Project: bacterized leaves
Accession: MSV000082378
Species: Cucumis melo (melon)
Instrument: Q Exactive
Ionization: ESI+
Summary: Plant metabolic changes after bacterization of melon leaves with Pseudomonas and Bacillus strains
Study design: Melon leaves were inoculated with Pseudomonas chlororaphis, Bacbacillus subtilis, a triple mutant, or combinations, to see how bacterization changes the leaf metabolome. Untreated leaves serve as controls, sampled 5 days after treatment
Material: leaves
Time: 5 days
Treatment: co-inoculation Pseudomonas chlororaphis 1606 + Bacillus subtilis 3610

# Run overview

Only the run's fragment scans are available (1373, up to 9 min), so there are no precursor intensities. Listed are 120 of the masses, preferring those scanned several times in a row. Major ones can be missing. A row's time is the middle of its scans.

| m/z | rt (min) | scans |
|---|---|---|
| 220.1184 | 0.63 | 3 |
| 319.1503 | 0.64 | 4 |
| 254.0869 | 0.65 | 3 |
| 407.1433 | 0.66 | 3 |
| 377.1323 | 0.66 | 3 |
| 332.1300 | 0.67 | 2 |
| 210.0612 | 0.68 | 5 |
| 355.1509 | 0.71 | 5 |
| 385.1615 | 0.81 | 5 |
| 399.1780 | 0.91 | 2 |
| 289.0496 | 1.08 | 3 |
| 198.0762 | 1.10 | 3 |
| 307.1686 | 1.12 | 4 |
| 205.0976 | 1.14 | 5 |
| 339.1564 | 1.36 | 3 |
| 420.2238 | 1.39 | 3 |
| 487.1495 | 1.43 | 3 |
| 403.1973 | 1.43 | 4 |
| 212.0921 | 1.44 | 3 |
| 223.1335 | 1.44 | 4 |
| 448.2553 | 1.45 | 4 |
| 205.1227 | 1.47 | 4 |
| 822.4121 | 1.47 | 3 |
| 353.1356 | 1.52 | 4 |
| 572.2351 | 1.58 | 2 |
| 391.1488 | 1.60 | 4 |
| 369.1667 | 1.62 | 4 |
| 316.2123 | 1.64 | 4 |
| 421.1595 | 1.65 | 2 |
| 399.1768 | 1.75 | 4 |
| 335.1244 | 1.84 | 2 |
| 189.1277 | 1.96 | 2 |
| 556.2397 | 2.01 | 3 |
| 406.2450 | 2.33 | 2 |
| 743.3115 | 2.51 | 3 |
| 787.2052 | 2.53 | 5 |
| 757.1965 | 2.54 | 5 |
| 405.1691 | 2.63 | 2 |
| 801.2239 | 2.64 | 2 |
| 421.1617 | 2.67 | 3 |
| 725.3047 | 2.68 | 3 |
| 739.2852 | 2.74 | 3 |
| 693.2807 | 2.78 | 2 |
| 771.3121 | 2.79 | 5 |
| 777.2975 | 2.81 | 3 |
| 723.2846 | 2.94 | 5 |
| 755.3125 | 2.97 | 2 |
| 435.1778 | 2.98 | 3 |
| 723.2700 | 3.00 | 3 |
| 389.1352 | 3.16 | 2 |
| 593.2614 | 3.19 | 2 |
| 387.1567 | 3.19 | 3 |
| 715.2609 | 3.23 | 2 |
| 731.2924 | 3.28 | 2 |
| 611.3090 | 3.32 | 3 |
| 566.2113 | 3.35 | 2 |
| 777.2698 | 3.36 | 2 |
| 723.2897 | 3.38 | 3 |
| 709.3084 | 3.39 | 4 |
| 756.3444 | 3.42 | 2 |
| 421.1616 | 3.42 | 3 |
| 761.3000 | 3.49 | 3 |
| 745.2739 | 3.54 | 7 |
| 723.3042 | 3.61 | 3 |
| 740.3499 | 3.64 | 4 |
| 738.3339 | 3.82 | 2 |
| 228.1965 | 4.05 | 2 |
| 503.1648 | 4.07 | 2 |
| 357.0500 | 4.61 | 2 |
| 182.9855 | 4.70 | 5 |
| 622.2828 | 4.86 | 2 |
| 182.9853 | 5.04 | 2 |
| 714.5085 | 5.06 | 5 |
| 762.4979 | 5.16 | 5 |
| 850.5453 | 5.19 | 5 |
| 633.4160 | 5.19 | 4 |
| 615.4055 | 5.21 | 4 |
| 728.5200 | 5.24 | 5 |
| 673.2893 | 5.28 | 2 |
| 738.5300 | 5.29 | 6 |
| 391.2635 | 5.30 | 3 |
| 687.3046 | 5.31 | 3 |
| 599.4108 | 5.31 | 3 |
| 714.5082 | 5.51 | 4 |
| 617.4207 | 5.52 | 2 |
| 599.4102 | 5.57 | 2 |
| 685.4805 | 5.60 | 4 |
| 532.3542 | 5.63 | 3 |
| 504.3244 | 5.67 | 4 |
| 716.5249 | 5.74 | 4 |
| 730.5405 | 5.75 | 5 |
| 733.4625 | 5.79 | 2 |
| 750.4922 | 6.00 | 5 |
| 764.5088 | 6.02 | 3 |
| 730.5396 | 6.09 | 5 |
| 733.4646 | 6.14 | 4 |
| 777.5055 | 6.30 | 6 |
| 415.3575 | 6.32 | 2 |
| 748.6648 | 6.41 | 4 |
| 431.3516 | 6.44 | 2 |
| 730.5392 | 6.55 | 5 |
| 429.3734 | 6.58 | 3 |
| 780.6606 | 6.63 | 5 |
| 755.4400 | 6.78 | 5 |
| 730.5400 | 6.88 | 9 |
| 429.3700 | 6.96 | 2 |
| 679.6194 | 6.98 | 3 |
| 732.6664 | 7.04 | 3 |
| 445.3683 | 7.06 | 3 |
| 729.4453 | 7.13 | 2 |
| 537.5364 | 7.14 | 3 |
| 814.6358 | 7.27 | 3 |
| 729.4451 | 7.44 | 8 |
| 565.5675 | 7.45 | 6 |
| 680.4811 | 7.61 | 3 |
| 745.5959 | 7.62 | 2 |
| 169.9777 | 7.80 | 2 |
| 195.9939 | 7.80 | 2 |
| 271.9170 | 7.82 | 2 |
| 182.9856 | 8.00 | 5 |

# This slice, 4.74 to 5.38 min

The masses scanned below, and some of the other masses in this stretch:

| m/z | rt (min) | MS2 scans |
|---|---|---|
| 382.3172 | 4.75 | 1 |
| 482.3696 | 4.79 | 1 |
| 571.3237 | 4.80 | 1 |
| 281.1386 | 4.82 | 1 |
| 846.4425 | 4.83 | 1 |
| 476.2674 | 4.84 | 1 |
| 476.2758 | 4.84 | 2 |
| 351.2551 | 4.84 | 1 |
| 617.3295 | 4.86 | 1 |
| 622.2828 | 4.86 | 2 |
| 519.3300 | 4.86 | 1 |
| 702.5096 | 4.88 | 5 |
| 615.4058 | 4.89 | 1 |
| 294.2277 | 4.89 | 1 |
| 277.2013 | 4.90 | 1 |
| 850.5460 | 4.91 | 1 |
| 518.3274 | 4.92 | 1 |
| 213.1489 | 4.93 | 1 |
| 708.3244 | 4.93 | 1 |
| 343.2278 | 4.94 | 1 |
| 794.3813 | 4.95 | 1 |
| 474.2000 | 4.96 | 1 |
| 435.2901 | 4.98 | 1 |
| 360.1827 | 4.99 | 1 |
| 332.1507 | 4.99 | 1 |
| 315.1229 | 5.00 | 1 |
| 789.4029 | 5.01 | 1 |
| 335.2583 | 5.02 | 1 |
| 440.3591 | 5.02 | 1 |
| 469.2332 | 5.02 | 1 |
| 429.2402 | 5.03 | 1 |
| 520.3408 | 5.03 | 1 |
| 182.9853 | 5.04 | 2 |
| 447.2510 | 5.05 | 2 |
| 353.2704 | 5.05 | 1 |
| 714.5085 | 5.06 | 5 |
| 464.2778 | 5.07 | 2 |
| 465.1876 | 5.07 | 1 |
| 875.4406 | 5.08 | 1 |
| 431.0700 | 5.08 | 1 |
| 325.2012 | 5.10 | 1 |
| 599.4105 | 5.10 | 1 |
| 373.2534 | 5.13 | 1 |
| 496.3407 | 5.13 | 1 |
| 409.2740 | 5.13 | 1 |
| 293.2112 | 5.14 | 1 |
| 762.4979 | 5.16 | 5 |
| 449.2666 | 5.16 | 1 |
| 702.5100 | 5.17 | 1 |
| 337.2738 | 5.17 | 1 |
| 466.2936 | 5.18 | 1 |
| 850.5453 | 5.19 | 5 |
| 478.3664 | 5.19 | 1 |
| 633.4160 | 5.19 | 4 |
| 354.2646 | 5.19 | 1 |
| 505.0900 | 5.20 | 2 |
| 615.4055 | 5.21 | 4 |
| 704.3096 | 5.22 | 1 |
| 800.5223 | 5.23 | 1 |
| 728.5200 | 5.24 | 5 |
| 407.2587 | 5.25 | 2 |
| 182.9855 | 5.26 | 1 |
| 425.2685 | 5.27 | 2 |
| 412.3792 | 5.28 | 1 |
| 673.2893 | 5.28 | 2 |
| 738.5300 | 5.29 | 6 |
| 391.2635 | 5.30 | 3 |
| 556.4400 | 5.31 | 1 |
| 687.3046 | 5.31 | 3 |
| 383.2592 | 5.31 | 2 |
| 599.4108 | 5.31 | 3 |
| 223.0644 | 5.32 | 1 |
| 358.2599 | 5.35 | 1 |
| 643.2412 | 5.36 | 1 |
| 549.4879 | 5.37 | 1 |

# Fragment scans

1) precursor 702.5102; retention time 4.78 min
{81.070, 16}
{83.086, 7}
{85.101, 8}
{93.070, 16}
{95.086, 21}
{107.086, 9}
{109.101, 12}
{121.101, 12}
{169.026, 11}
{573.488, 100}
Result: Ion formula C38H73NO8P+; adduct and structure open. Class: Glycerophospholipids.
Peaks: 81.070 = C6H9+; 83.086 = C6H11+; 85.101 = C6H13+; 93.070 = C7H9+; 95.086 = C7H11+; 107.086 = C8H11+; 109.101 = C8H13+; 121.101 = C9H13+; 169.026 = C4H10O5P+; 573.488 = C37H65O4+

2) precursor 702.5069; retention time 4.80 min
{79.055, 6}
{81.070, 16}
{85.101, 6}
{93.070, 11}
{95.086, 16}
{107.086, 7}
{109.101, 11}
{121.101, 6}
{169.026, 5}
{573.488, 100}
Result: Ion formula C38H73NO8P+; adduct and structure open. Class: Glycerophospholipids.
Peaks: 79.055 = C6H7+; 81.070 = C6H9+; 85.101 = C6H13+; 93.070 = C7H9+; 95.086 = C7H11+; 107.086 = C8H11+; 109.101 = C8H13+; 121.101 = C9H13+; 169.026 = C4H10O5P+; 573.488 = C37H65O4+

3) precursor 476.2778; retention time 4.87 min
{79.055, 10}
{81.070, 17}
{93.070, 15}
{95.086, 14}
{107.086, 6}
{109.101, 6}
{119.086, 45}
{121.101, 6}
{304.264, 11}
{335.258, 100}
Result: LPE 18:3, C23H42NO7P, [M+H]+; lysophosphatidylethanolamine by its class-specific fragments.
Peaks: 79.055 = C6H7+; 81.070 = C6H9+; 93.070 = C7H9+; 95.086 = C7H11+; 107.086 = C8H11+; 109.101 = C8H13+; 119.086 = C9H11+; 121.101 = C9H13+; 304.264 = C20H34NO+; 335.258 = C21H35O3+

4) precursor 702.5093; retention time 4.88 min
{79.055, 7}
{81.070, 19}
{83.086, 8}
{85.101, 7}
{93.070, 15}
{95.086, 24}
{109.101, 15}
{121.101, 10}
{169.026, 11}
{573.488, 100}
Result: Ion formula C38H73NO8P+; adduct and structure open. Class: Glycerophospholipids.
Peaks: 79.055 = C6H7+; 81.070 = C6H9+; 83.086 = C6H11+; 85.101 = C6H13+; 93.070 = C7H9+; 95.086 = C7H11+; 109.101 = C8H13+; 121.101 = C9H13+; 169.026 = C4H10O5P+; 573.488 = C37H65O4+

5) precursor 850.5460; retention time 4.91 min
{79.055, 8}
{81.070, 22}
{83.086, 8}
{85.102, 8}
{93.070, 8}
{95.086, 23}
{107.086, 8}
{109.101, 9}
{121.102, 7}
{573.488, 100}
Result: [M+NH4]+ of PI 34:3, C43H77O13P (rule-based lipid annotation).
Peaks: 79.055 = C6H7+; 81.070 = C6H9+; 83.086 = C6H11+; 85.102 = C6H13+; 93.070 = C7H9+; 95.086 = C7H11+; 107.086 = C8H11+; 109.101 = C8H13+; 121.102 = C9H13+; 573.488 = C37H65O4+

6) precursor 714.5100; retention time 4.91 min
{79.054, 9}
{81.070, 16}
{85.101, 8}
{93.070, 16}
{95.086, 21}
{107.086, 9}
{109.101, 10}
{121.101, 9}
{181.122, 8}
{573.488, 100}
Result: [M+H]+ of PE 34:3, C39H72NO8P (rule-based lipid annotation).
Peaks: 79.054 = C6H7+; 81.070 = C6H9+; 85.101 = C6H13+; 93.070 = C7H9+; 95.086 = C7H11+; 107.086 = C8H11+; 109.101 = C8H13+; 121.101 = C9H13+; 181.122 = C11H17O2+; 573.488 = C37H65O4+

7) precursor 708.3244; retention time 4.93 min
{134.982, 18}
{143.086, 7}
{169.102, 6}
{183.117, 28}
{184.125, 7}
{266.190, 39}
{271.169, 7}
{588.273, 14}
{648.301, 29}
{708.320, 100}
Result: Neutral losses: C2H4O2 to 648.301. By mass alone: 169.102 C13H13+, 143.086 C11H11+. No confident formula. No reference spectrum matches.

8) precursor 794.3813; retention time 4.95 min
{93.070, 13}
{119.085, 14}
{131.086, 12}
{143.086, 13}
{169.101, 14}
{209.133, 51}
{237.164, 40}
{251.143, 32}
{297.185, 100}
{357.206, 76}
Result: By mass alone: 169.101 C13H13+, 143.086 C11H11+, 131.086 C10H11+, 119.085 C9H11+, 93.070 C7H9+. No confident formula. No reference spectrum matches.

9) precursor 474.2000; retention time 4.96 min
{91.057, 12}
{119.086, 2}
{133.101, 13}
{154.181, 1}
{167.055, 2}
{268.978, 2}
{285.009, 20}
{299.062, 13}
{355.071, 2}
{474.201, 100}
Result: Reads as siloxane background ion.

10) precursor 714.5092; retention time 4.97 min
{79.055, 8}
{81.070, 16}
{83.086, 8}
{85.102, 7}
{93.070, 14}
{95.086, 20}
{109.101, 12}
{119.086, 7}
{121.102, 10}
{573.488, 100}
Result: Lipid: PE 34:3 (C39H72NO8P, [M+H]+).
Peaks: 79.055 = C6H7+; 81.070 = C6H9+; 83.086 = C6H11+; 85.102 = C6H13+; 93.070 = C7H9+; 95.086 = C7H11+; 109.101 = C8H13+; 119.086 = C9H11+; 121.102 = C9H13+; 573.488 = C37H65O4+

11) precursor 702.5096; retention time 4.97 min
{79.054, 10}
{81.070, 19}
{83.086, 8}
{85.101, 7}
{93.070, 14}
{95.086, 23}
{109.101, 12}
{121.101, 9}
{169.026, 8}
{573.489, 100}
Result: Ion formula C38H73NO8P+; adduct and structure open. Class: Glycerophospholipids.
Peaks: 79.054 = C6H7+; 81.070 = C6H9+; 83.086 = C6H11+; 85.101 = C6H13+; 93.070 = C7H9+; 95.086 = C7H11+; 109.101 = C8H13+; 121.101 = C9H13+; 169.026 = C4H10O5P+; 573.489 = C37H65O4+

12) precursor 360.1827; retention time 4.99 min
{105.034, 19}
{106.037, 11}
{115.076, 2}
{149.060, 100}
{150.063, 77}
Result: Ion formula probably C20H26NO5+.
Peaks: 105.034 = C7H5O+; 149.060 = C9H9O2+

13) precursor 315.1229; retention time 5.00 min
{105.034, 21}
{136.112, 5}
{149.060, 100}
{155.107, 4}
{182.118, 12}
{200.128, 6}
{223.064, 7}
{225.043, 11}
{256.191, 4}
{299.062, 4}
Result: Likely Diethylene glycol dibenzoate, O=C(OCCOCCOC(=O)c1ccccc1)c1ccccc1 (C18H18O5, [M+H]+).
Possible structures for C18H18O5 [M+H]+ (probability): Diethylene glycol dibenzoate, O=C(OCCOCCOC(=O)c1ccccc1)c1ccccc1: 0.83; not listed: 0.17
Peaks: 105.034 = C7H5O+ benzoyl; 149.060 = C9H9O2+

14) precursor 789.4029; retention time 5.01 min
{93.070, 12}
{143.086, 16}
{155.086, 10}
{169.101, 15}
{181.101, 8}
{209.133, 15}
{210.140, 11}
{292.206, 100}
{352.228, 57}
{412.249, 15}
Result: By mass alone: 169.101 C13H13+, 155.086 C12H11+, 143.086 C11H11+, 93.070 C7H9+. No confident formula. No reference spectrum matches.

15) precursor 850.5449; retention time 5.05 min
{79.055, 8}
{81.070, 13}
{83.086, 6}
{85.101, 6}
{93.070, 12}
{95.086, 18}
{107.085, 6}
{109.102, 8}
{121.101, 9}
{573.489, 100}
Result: [M+NH4]+ of PI 34:3, C43H77O13P (rule-based lipid annotation). Only the total of carbons and double bonds is known.
Peaks: 79.055 = C6H7+; 81.070 = C6H9+; 83.086 = C6H11+; 85.101 = C6H13+; 93.070 = C7H9+; 95.086 = C7H11+; 107.085 = C8H11+; 109.102 = C8H13+; 121.101 = C9H13+; 573.489 = C37H65O4+

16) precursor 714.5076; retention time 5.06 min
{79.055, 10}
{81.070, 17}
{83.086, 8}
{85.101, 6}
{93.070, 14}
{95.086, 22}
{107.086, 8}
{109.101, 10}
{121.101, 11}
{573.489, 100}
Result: [M+H]+ of PE 34:3, C39H72NO8P (rule-based lipid annotation).
Peaks: 79.055 = C6H7+; 81.070 = C6H9+; 83.086 = C6H11+; 85.101 = C6H13+; 93.070 = C7H9+; 95.086 = C7H11+; 107.086 = C8H11+; 109.101 = C8H13+; 121.101 = C9H13+; 573.489 = C37H65O4+

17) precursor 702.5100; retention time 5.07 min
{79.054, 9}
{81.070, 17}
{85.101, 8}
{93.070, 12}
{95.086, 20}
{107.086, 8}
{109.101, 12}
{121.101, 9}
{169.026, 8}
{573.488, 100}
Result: Ion formula C38H73NO8P+; adduct and structure open. Class: Glycerophospholipids.
Peaks: 79.054 = C6H7+; 81.070 = C6H9+; 85.101 = C6H13+; 93.070 = C7H9+; 95.086 = C7H11+; 107.086 = C8H11+; 109.101 = C8H13+; 121.101 = C9H13+; 169.026 = C4H10O5P+; 573.488 = C37H65O4+

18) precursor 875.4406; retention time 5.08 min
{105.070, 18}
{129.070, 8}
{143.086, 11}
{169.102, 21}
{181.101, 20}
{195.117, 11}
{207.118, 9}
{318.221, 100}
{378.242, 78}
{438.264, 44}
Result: By mass alone: 169.102 C13H13+, 143.086 C11H11+, 129.070 C10H9+, 105.070 C8H9+. No confident formula. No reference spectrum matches.

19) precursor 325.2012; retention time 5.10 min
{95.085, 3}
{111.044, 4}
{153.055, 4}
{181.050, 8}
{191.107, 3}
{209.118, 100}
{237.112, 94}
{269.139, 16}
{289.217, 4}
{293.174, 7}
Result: Likely formula C18H28O5 ([M+H]+, ion C18H29O5+).
Peaks: 153.055 = C8H9O3+; 181.050 = C9H9O4+; 209.118 = C12H17O3+; 237.112 = C13H17O4+ (C5H12O lost); 269.139 = C14H21O5+ (C4H8 lost)

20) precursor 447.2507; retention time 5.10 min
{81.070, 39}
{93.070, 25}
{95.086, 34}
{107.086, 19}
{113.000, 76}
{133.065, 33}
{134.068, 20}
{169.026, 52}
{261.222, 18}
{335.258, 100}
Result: Likely formula C22H39O7P ([M+H]+, ion C22H40O7P+). Class: Glycerophospholipids.
Possible structures for C22H39O7P [M+H]+ (probability): CCC=CCC=CCC=CCCCCCCCC(=O)OCC(O)COP(=O)(O)OC (in silico): 0.11; CCC=CCC=CCC=CCCCCCCCC(=O)OC(CO)COP(=O)(O)OC (in silico): 0.04; not listed: 0.85
Peaks: 81.070 = C6H9+; 93.070 = C7H9+; 95.086 = C7H11+; 107.086 = C8H11+; 113.000 = CH6O4P+; 133.065 = C9H9O+; 169.026 = C4H10O5P+; 261.222 = C18H29O+; 335.258 = C21H35O3+

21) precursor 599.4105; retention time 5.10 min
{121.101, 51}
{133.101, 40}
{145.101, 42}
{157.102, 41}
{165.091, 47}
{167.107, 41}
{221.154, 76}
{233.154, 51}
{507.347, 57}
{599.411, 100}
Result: Ion formula probably C40H55O4+.
Peaks: 121.101 = C9H13+; 133.101 = C10H13+; 145.101 = C11H13+; 157.102 = C12H13+; 165.091 = C10H13O2+; 167.107 = C10H15O2+; 221.154 = C14H21O2+; 233.154 = C15H21O2+; 507.347 = C33H47O4+ (C7H8 lost); 599.411 = C40H55O4+ precursor

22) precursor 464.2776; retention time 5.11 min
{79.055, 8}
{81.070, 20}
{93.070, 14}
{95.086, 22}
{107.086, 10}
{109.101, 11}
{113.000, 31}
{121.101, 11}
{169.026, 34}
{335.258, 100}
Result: Appears at about the same time as scan 20, and together they fit one molecule, C22H39O7P, as [M+H]+ there and [M+NH4]+ here. So this ion is probably C22H43NO7P+.
Possible structures for C22H39O7P [M+NH4]+ (probability): CCC=CCC=CCC=CCCCCCCCC(=O)OCC(O)COP(=O)(O)OC (in silico): 0.16; CCC=CCC=CCC=CCCCCCCCC(=O)OC(CO)COP(=O)(O)OC (in silico): 0.03; not listed: 0.81
Peaks: 79.055 = C6H7+; 81.070 = C6H9+; 93.070 = C7H9+; 95.086 = C7H11+; 107.086 = C8H11+; 109.101 = C8H13+; 113.000 = CH6O4P+; 121.101 = C9H13+; 169.026 = C4H10O5P+; 335.258 = C21H35O3+

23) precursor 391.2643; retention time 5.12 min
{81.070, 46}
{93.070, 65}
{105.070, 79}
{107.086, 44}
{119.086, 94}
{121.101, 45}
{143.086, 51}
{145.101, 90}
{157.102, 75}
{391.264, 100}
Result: Ion formula probably C27H35O2+.
Peaks: 81.070 = C6H9+; 93.070 = C7H9+; 105.070 = C8H9+; 107.086 = C8H11+; 119.086 = C9H11+; 121.101 = C9H13+; 143.086 = C11H11+; 145.101 = C11H13+; 157.102 = C12H13+; 391.264 = C27H35O2+ precursor

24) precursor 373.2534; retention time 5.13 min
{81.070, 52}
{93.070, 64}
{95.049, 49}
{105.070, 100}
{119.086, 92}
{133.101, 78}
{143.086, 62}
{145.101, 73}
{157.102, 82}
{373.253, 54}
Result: Ion formula probably C27H33O+. This ion alone may not settle the call.
Peaks: 81.070 = C6H9+; 93.070 = C7H9+; 95.049 = C6H7O+; 105.070 = C8H9+; 119.086 = C9H11+; 133.101 = C10H13+; 143.086 = C11H11+; 145.101 = C11H13+; 157.102 = C12H13+; 373.253 = C27H33O+ precursor

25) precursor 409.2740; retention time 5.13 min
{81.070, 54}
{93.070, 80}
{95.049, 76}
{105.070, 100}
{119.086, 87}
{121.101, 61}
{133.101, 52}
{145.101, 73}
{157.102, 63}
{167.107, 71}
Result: Likely formula C27H36O3 ([M+H]+, ion C27H37O3+).
Possible structures for C27H36O3 [M+H]+ (probability): Apo-10'-violaxanthal, CC(C=CC=O)=CC=CC=C(C)C=CC=C(C)C=CC12OC1(C)CC(O)CC2(C)C: 0.16; CC(C=CC=O)=CC=CC=C(C)C=CC=C(C)C1C=C2C(C)(C)CC(O)CC2(C)O1 (in silico): 0.07; not listed: 0.77
Peaks: 81.070 = C6H9+; 93.070 = C7H9+; 95.049 = C6H7O+; 105.070 = C8H9+; 119.086 = C9H11+; 121.101 = C9H13+; 133.101 = C10H13+; 145.101 = C11H13+; 157.102 = C12H13+; 167.107 = C10H15O2+

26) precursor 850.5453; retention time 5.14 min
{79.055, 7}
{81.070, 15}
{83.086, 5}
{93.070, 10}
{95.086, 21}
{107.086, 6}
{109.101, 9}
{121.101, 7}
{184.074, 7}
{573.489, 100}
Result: Fragments are those of a phosphatidylinositol. Mass fits PI 34:3, C43H77O13P, as [M+NH4]+.
Peaks: 79.055 = C6H7+; 81.070 = C6H9+; 83.086 = C6H11+; 93.070 = C7H9+; 95.086 = C7H11+; 107.086 = C8H11+; 109.101 = C8H13+; 121.101 = C9H13+; 573.489 = C37H65O4+

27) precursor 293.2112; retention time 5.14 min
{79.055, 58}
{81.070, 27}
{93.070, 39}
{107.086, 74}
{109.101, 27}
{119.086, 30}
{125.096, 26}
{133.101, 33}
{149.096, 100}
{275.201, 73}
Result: Tentatively the lipid FA 18:4;O (C18H28O3, [M+H]+).
Peaks: 79.055 = C6H7+; 81.070 = C6H9+; 93.070 = C7H9+; 107.086 = C8H11+; 109.101 = C8H13+; 119.086 = C9H11+; 125.096 = C8H13O+; 133.101 = C10H13+; 149.096 = C10H13O+; 275.201 = C18H27O2+ (H2O lost)

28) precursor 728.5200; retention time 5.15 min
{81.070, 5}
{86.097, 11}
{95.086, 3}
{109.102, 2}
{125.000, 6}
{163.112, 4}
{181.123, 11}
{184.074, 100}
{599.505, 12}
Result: Level 3: PC 32:3 | C40H74NO8P | [M+H]+.
Peaks: 81.070 = C6H9+; 86.097 = C5H12N+; 125.000 = C2H6O4P+; 163.112 = C11H15O+; 181.123 = C11H17O2+; 184.074 = C5H15NO4P+; 599.505 = C39H67O4+

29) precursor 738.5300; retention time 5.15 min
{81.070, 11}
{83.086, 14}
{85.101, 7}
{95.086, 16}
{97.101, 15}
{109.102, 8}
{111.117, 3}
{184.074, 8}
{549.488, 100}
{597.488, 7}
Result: PG 32:1, C38H73O10P, [M+NH4]+; phosphatidylglycerol (or its isomer BMP) by its class-specific fragments.
Peaks: 81.070 = C6H9+; 83.086 = C6H11+; 85.101 = C6H13+; 95.086 = C7H11+; 97.101 = C7H13+; 109.102 = C8H13+; 549.488 = C35H65O4+; 597.488 = C32H70O7P+

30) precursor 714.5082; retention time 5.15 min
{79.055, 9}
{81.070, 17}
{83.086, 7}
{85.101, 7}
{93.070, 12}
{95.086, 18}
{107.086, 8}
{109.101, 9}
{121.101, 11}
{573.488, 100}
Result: Lipid: PE 34:3 (C39H72NO8P, [M+H]+).
Peaks: 79.055 = C6H7+; 81.070 = C6H9+; 83.086 = C6H11+; 85.101 = C6H13+; 93.070 = C7H9+; 95.086 = C7H11+; 107.086 = C8H11+; 109.101 = C8H13+; 121.101 = C9H13+; 573.488 = C37H65O4+

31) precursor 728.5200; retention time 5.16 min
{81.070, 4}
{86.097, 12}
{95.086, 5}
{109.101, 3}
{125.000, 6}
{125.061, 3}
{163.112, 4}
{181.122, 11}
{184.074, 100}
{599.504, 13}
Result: phosphatidylcholine; PC 32:3; C40H74NO8P; [M+H]+.
Peaks: 81.070 = C6H9+; 86.097 = C5H12N+; 95.086 = C7H11+; 125.000 = C2H6O4P+; 181.122 = C11H17O2+; 184.074 = C5H15NO4P+; 599.504 = C39H67O4+

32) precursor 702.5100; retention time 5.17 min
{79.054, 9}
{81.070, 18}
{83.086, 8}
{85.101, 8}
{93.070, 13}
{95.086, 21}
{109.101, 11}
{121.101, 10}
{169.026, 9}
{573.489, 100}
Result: Ion formula C38H73NO8P+; adduct and structure open. Class: Glycerophospholipids.
Peaks: 79.054 = C6H7+; 81.070 = C6H9+; 83.086 = C6H11+; 85.101 = C6H13+; 93.070 = C7H9+; 95.086 = C7H11+; 109.101 = C8H13+; 121.101 = C9H13+; 169.026 = C4H10O5P+; 573.489 = C37H65O4+

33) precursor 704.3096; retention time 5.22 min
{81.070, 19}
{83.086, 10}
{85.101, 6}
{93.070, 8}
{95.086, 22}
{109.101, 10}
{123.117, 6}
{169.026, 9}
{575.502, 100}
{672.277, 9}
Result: By mass alone: 123.117 C9H15+, 109.101 C8H13+, 95.086 C7H11+, 93.070 C7H9+, 85.101 C6H13+, 83.086 C6H11+, 81.070 C6H9+. No confident formula. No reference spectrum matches.

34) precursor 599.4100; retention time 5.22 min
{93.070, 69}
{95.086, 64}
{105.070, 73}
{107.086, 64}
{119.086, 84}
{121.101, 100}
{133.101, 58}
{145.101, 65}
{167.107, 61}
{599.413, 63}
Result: Ion formula C40H55O4+; adduct and structure open. Class: Prenol lipids.
Peaks: 93.070 = C7H9+; 95.086 = C7H11+; 105.070 = C8H9+; 107.086 = C8H11+; 119.086 = C9H11+; 121.101 = C9H13+; 133.101 = C10H13+; 145.101 = C11H13+; 167.107 = C10H15O2+; 599.413 = C40H55O4+ precursor

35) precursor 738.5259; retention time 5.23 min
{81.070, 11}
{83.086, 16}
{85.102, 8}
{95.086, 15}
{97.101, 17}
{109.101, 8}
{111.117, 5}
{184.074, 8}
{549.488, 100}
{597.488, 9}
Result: PG 32:1, C38H73O10P, [M+NH4]+; phosphatidylglycerol (or its isomer BMP) by its class-specific fragments.
Peaks: 81.070 = C6H9+; 83.086 = C6H11+; 85.102 = C6H13+; 95.086 = C7H11+; 97.101 = C7H13+; 109.101 = C8H13+; 111.117 = C8H15+; 549.488 = C35H65O4+; 597.488 = C32H70O7P+

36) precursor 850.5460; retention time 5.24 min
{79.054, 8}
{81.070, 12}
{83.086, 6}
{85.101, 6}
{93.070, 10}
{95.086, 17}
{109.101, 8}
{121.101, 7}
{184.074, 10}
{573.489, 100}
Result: Lipid: PI 34:3 (C43H77O13P, [M+NH4]+).
Peaks: 79.054 = C6H7+; 81.070 = C6H9+; 83.086 = C6H11+; 85.101 = C6H13+; 93.070 = C7H9+; 95.086 = C7H11+; 109.101 = C8H13+; 121.101 = C9H13+; 573.489 = C37H65O4+

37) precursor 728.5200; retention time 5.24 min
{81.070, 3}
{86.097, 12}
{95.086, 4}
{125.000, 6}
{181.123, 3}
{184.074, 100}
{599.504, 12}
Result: PC 32:3, C40H74NO8P, [M+H]+; phosphatidylcholine by its class-specific fragments.
Peaks: 86.097 = C5H12N+; 125.000 = C2H6O4P+; 184.074 = C5H15NO4P+; 599.504 = C39H67O4+

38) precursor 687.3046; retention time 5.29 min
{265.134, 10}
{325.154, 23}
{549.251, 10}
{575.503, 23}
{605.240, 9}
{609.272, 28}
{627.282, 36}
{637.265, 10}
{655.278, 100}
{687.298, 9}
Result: Likely formula C37H42N4O9 ([M+H]+, ion C37H43N4O9+). Class: Tetrapyrroles and derivatives.
Peaks: 265.134 = C17H17N2O+; 325.154 = C19H21N2O3+; 605.240 = C35H33N4O6+; 609.272 = C35H37N4O6+ (C2H6O3 lost); 627.282 = C35H39N4O7+ (C2H4O2 lost); 637.265 = C36H37N4O7+; 655.278 = C36H39N4O8+ (CH4O lost); 687.298 = C37H43N4O9+ precursor

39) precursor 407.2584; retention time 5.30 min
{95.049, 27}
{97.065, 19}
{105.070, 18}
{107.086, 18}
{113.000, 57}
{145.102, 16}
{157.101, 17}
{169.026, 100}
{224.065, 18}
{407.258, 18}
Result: Ion formula probably C27H35O3+. This scan alone may not settle the call.
Peaks: 95.049 = C6H7O+; 97.065 = C6H9O+; 105.070 = C8H9+; 107.086 = C8H11+; 145.102 = C11H13+; 157.101 = C12H13+; 407.258 = C27H35O3+ precursor

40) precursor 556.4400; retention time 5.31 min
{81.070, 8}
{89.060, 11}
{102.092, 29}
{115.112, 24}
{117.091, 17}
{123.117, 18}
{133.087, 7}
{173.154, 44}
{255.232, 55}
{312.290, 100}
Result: Ion formula probably C28H62NO9+. Class: Organooxygen compounds. This scan alone may not settle the call.
Peaks: 81.070 = C6H9+; 89.060 = C4H9O2+; 115.112 = C7H15O+; 117.091 = C6H13O2+; 123.117 = C9H15+; 133.087 = C6H13O3+; 173.154 = C10H21O2+; 255.232 = C16H31O2+

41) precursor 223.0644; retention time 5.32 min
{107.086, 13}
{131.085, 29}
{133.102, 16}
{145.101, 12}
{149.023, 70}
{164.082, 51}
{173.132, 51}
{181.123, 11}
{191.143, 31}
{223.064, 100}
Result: By mass alone: 145.101 C11H13+, 131.085 C10H11+, 107.086 C8H11+. No confident formula. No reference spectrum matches.

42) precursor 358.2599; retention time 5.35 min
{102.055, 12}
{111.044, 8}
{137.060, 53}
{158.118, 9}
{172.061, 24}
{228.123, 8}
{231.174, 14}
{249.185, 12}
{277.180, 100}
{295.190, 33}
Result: Ion formula probably C19H36NO5+.
Peaks: 111.044 = C6H7O2+; 137.060 = C8H9O2+; 158.118 = C8H16NO2+; 172.061 = C7H10NO4+; 228.123 = C11H18NO4+; 231.174 = C16H23O+; 249.185 = C16H25O2+; 277.180 = C17H25O3+; 295.190 = C17H27O4+

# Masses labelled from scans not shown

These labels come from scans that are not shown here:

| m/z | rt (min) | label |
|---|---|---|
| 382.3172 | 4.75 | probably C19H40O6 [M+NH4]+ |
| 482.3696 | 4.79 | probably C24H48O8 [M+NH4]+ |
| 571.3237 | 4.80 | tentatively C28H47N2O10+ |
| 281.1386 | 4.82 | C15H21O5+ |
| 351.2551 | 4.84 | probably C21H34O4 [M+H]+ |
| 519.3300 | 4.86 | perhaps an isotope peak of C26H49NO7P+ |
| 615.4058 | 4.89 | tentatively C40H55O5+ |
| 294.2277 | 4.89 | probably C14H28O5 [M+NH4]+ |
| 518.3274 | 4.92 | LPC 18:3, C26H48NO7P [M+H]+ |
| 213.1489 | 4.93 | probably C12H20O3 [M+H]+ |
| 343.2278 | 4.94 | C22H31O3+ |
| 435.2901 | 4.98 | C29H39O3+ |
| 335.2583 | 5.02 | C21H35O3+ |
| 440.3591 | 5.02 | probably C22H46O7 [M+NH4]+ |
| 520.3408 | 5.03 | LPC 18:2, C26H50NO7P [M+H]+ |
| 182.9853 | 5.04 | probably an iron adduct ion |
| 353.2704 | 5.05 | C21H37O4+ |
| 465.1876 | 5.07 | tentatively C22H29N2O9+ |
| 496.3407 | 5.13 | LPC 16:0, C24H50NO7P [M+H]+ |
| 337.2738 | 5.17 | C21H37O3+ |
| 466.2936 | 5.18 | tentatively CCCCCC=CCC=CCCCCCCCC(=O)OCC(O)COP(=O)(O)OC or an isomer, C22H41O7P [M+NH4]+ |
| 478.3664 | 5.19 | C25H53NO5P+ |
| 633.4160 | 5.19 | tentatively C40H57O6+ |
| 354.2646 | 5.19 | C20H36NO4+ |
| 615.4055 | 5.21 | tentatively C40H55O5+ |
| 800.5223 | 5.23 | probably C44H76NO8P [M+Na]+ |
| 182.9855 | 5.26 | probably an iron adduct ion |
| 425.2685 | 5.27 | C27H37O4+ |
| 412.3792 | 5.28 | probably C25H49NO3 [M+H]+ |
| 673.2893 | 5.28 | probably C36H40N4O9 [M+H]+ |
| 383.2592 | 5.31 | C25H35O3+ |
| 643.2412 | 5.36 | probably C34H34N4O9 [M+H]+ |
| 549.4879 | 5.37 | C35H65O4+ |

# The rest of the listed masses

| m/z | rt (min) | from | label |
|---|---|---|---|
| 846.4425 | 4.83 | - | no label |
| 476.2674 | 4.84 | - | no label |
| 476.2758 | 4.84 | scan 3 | LPE 18:3, C23H42NO7P [M+H]+ |
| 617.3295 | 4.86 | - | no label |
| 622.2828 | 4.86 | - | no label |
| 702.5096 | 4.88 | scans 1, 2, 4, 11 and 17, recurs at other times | C38H73NO8P+ (perhaps background, or a peak's tail) |
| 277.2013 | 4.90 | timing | probably [M+H]+ of the molecule that gives 294.2277 (C14H28O5) |
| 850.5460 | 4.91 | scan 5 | PI 34:3, C43H77O13P [M+NH4]+ |
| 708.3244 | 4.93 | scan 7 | no label |
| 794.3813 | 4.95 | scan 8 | no label |
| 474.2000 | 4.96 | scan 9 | probably a siloxane background ion |
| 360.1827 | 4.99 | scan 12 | tentatively C20H26NO5+ |
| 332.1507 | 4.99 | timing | probably [M+NH4]+ of the molecule that gives 315.1229 (likely Diethylene glycol dibenzoate), usually a lab contaminant |
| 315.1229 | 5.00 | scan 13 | likely Diethylene glycol dibenzoate, C18H18O5 [M+H]+, usually a lab contaminant |
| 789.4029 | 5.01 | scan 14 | no label |
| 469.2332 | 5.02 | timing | probably [M+Na]+ of the molecule that gives 447.2510 (C22H39O7P) |
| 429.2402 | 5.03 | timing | probably [M+H-H2O]+ of the molecule that gives 447.2510 (C22H39O7P) |
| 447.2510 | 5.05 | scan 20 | probably C22H39O7P [M+H]+ |
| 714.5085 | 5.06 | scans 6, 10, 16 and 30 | PE 34:3, C39H72NO8P [M+H]+ |
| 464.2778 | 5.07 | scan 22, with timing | probably [M+NH4]+ of the molecule that gives 447.2510 (C22H39O7P) |
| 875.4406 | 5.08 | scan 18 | no label |
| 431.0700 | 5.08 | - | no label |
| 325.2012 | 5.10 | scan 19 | probably C18H28O5 [M+H]+ |
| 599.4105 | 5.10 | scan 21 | tentatively C40H55O4+ |
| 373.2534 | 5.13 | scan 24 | tentatively C27H33O+ |
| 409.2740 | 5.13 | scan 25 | probably C27H36O3 [M+H]+ |
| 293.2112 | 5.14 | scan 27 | tentatively FA 18:4;O, C18H28O3 [M+H]+ |
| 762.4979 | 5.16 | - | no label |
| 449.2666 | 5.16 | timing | probably [M+H]+ of the molecule that gives 466.2936 (tentatively CCCCCC=CCC=CCCCCCCCC(=O)OCC(O)COP(=O)(O)OC or an isomer) |
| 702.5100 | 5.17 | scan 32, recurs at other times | C38H73NO8P+ (perhaps background, or a peak's tail) |
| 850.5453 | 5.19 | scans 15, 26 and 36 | PI 34:3, C43H77O13P [M+NH4]+ |
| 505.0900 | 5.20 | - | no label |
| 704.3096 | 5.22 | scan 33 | no label |
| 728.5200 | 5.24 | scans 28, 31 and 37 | PC 32:3, C40H74NO8P [M+H]+ |
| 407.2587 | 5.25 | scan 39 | tentatively C27H35O3+ |
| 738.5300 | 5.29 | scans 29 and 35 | PG 32:1 or its isomer BMP, C38H73O10P [M+NH4]+ |
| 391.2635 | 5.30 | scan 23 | tentatively C27H35O2+ |
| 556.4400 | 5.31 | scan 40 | tentatively C28H62NO9+ |
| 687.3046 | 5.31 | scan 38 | probably C37H42N4O9 [M+H]+ |
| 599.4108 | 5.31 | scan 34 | C40H55O4+ |
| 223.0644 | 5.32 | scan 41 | no label |
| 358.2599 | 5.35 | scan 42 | tentatively C19H36NO5+ |

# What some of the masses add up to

- At 4.89 min, 2 masses probably come from one molecule, C14H28O5: 294.2277 [M+NH4]+ and 277.2013 [M+H]+.
- At 5.00 min, 2 masses probably come from one molecule, likely Diethylene glycol dibenzoate (C18H18O5), usually a lab contaminant: 315.1229 [M+H]+ and 332.1507 [M+NH4]+.
- At 5.05 min, 4 masses probably come from one molecule, C22H39O7P: 447.2510 [M+H]+, 469.2332 [M+Na]+, 464.2778 [M+NH4]+ and 429.2402 [M+H-H2O]+.
- At 5.18 min, 2 masses probably come from one molecule, tentatively CCCCCC=CCC=CCCCCCCCC(=O)OCC(O)COP(=O)(O)OC or an isomer (C22H41O7P): 466.2936 [M+NH4]+ and 449.2666 [M+H]+.